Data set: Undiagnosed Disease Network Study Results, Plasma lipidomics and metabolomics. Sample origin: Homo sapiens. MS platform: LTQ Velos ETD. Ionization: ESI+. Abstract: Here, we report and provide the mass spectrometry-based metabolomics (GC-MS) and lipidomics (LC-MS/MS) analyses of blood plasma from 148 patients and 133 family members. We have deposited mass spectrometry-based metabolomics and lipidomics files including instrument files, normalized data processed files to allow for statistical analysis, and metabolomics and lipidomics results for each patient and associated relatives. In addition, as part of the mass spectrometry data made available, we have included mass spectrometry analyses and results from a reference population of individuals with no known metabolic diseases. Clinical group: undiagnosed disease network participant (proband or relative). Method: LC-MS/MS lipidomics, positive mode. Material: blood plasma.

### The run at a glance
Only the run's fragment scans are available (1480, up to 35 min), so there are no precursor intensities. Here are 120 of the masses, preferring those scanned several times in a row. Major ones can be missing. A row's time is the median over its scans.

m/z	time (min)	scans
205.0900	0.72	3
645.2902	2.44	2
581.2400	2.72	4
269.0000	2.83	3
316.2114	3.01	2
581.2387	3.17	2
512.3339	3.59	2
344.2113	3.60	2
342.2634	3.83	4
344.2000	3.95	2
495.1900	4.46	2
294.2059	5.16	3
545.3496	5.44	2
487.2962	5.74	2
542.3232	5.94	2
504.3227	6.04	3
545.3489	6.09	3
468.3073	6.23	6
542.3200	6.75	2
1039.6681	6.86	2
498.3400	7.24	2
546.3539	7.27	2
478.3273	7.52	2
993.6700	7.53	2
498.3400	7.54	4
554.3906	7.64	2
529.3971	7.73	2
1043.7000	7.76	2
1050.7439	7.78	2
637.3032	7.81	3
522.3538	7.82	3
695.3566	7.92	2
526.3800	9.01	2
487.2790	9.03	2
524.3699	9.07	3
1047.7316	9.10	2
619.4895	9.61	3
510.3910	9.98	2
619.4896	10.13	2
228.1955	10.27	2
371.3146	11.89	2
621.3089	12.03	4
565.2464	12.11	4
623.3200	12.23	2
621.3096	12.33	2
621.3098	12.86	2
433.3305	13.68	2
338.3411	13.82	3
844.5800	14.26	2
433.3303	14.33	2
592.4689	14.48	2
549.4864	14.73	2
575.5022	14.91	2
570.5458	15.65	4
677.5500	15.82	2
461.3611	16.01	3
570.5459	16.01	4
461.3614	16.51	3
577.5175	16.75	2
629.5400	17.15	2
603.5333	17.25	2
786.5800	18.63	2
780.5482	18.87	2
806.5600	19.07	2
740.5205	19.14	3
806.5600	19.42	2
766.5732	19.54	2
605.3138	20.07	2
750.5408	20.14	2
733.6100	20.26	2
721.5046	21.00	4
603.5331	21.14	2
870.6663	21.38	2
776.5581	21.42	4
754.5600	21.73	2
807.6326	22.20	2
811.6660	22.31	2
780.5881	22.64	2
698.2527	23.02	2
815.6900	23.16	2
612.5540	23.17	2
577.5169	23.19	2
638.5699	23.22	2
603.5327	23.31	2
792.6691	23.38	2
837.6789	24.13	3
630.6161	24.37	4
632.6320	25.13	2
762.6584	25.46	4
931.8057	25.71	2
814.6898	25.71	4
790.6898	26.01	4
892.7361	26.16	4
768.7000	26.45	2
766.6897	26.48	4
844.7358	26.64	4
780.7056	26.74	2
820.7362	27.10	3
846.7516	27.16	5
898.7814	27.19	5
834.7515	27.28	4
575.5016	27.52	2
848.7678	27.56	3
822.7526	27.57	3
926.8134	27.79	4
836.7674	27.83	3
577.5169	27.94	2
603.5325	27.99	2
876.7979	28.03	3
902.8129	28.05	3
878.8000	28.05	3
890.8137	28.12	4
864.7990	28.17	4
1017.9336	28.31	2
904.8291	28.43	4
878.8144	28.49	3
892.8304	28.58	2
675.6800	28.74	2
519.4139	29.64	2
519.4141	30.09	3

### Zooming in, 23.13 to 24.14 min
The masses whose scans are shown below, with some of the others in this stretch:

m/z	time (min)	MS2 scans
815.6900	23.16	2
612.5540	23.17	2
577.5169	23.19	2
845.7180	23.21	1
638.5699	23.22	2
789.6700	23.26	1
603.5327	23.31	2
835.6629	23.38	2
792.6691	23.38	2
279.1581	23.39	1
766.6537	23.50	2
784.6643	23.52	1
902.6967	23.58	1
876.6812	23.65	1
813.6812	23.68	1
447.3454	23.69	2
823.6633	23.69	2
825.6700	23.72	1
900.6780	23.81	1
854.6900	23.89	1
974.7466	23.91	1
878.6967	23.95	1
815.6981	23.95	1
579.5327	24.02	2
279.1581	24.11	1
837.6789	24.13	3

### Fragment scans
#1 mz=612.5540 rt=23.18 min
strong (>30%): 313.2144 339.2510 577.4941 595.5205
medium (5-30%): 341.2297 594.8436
The ion is C37H74NO5+. This scan alone may not settle the call.

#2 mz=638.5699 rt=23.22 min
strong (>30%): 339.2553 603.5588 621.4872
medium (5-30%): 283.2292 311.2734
The ion is C39H76NO5+. This scan alone may not settle the call.

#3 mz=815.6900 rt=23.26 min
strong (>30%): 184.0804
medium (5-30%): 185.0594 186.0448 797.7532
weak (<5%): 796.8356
Ion formula probably C47H94N2O6P+. The selected precursor is its M+2 isotope peak.

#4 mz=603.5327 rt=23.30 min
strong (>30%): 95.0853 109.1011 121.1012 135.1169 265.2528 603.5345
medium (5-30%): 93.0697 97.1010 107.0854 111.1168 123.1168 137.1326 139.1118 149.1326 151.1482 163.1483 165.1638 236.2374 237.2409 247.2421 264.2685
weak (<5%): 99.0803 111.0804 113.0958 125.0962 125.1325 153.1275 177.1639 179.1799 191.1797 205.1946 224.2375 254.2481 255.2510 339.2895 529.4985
Ion C39H71O4+, likely [M+H-H2O]+ of C39H72O5; structure open. Class: Glycerolipids.
Peak formulas, by exact mass:
93.0697 C7H9+
95.0853 C7H11+
97.1010 C7H13+
99.0803 C6H11O+
107.0854 C8H11+
109.1011 C8H13+
111.0804 C7H11O+
111.1168 C8H15+
113.0958 C7H13O+
121.1012 C9H13+
123.1168 C9H15+
125.0962 C8H13O+
125.1325 C9H17+
135.1169 C10H15+
137.1326 C10H17+
139.1118 C9H15O+
149.1326 C11H17+
151.1482 C11H19+
153.1275 C10H17O+
163.1483 C12H19+
165.1638 C12H21+
177.1639 C13H21+
179.1799 C13H23+
191.1797 C14H23+
205.1946 C15H25+
247.2421 C18H31+
265.2528 C18H33O+
339.2895 C21H39O3+
529.4985 C36H65O2+ loss of C3H6O2
603.5345 C39H71O4+ (precursor)

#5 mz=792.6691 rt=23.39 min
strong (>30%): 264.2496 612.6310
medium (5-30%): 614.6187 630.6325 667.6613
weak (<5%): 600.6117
Likely the lipid HexCer 42:2;O2 (C48H91NO8, [M+H-H2O]+). This scan alone may not settle the call.
Peak formulas, by exact mass:
612.6310 C39H82NO3+
667.6613 C43H87O4+

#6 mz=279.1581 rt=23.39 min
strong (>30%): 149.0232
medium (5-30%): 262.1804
Ion C16H23O4+, likely [M+H]+ of C16H22O4; structure open.
Peak formulas, by exact mass:
149.0232 C8H5O3+
Ranked candidates for C16H22O4 [M+H]+:
Dibutyl phthalate, CCCCOC(=O)c1ccccc1C(=O)OCCCC: 0.27
Octyl hydrogen phthalate, CCCCCCCCOC(=O)c1ccccc1C(=O)O: 0.07
Diisobutyl phthalate, CC(C)COC(=O)c1ccccc1C(=O)OCC(C)C: 0.07
none of these: 0.59

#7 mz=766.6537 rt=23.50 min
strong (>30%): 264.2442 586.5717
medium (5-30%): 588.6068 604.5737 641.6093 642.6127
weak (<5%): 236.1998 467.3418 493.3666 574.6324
The ion is C46H88NO7+. This scan alone may not settle the call.

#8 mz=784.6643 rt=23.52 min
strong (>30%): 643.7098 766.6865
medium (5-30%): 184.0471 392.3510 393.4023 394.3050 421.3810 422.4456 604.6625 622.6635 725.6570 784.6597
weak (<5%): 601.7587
Ion formula probably C46H90NO8+. This scan alone may not settle the call. Much of the strong signal is not assigned to this ion.

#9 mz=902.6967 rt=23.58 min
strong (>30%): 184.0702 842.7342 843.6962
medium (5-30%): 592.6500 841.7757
Ion formula probably C54H97NO7P+. This scan alone may not settle the call.

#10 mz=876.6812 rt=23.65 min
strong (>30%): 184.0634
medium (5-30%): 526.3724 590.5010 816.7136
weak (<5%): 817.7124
Ion formula probably C52H95NO7P+. This scan alone may not settle the call.

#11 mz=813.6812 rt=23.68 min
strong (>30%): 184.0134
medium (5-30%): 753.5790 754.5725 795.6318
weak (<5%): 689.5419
Ion formula probably C47H94N2O6P+. This scan alone may not settle the call.

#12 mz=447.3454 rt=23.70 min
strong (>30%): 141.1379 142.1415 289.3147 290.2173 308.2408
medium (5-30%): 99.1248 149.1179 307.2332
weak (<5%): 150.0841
Ion formula probably C28H47O4+. Much of the strong signal is not assigned to this ion.

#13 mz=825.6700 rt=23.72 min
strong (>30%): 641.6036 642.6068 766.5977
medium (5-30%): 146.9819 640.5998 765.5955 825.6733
Likely the lipid SM 41:1;O2 (C46H93N2O6P, [M+Na]+). The selected precursor is its M+2 isotope peak.

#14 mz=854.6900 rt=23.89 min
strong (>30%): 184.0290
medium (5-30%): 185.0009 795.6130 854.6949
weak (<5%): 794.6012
Ion formula probably C50H95NO7P+. The selected precursor is its M+2 isotope peak.

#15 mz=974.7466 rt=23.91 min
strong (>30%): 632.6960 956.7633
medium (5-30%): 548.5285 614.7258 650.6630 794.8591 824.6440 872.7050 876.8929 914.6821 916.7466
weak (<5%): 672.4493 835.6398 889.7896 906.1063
Ion formula probably C54H104NO13+. This scan alone may not settle the call. Much of the strong signal is not assigned to this ion.

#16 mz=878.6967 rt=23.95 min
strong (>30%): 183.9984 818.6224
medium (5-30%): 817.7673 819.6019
Ion formula probably C52H97NO7P+. This scan alone may not settle the call.

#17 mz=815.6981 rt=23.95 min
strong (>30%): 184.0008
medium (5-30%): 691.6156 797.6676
Likely the lipid SM 42:1;O2 (C47H95N2O6P, [M+H]+).
Peak formulas, by exact mass:
184.0008 C3H7NO6P+
691.6156 C44H84O3P+

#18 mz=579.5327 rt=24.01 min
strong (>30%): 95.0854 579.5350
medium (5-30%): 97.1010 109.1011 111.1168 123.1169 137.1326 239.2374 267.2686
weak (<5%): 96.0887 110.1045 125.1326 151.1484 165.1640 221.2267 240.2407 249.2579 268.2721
Ion formula probably C37H71O4+.
Peak formulas, by exact mass:
95.0854 C7H11+
97.1010 C7H13+
109.1011 C8H13+
111.1168 C8H15+
123.1169 C9H15+
125.1326 C9H17+
137.1326 C10H17+
151.1484 C11H19+
165.1640 C12H21+
221.2267 C16H29+
239.2374 C16H31O+
249.2579 C18H33+
267.2686 C18H35O+
579.5350 C37H71O4+ (precursor)

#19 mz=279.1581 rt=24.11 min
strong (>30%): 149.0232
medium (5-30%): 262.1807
Ion C16H23O4+, likely [M+H]+ of C16H22O4; structure open. This scan alone may not settle the call.
Peak formulas, by exact mass:
149.0232 C8H5O3+
Ranked candidates for C16H22O4 [M+H]+:
Diisobutyl phthalate, CC(C)COC(=O)c1ccccc1C(=O)OCC(C)C: 0.27
Dibutyl phthalate, CCCCOC(=O)c1ccccc1C(=O)OCCCC: 0.07
Octyl hydrogen phthalate, CCCCCCCCOC(=O)c1ccccc1C(=O)O: 0.06
none of these: 0.60

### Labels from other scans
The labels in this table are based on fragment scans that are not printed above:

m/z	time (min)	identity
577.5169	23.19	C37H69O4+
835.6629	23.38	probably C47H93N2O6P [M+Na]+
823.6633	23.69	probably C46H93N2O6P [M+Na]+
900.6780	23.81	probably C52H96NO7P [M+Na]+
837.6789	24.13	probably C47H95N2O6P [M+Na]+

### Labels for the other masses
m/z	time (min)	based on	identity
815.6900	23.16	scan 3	perhaps an isotope peak of C47H94N2O6P+
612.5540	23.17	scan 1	probably C37H74NO5+
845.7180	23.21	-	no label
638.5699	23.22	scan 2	probably C39H76NO5+
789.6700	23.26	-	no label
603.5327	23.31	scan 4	probably C39H72O5 [M+H-H2O]+
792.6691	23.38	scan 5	likely HexCer 42:2;O2, C48H91NO8 [M+H-H2O]+
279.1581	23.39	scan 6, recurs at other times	probably C16H22O4 [M+H]+ (perhaps background, or a peak's tail)
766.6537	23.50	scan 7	probably C46H88NO7+
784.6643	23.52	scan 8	tentatively C46H90NO8+ (the spectrum may be mixed)
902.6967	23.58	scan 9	tentatively C54H97NO7P+
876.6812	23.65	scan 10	tentatively C52H95NO7P+
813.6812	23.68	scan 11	tentatively C47H94N2O6P+
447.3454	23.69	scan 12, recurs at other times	tentatively C28H47O4+ (the spectrum may be mixed) (perhaps background, or a peak's tail)
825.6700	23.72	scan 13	perhaps an isotope peak of C46H93N2NaO6P+
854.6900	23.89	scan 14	perhaps an isotope peak of C50H95NO7P+
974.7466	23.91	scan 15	tentatively C54H104NO13+ (the spectrum may be mixed)
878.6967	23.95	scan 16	tentatively C52H97NO7P+
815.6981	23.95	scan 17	likely SM 42:1;O2, C47H95N2O6P [M+H]+
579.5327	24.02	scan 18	tentatively C37H71O4+
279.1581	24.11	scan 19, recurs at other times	probably C16H22O4 [M+H]+ (perhaps background, or a peak's tail)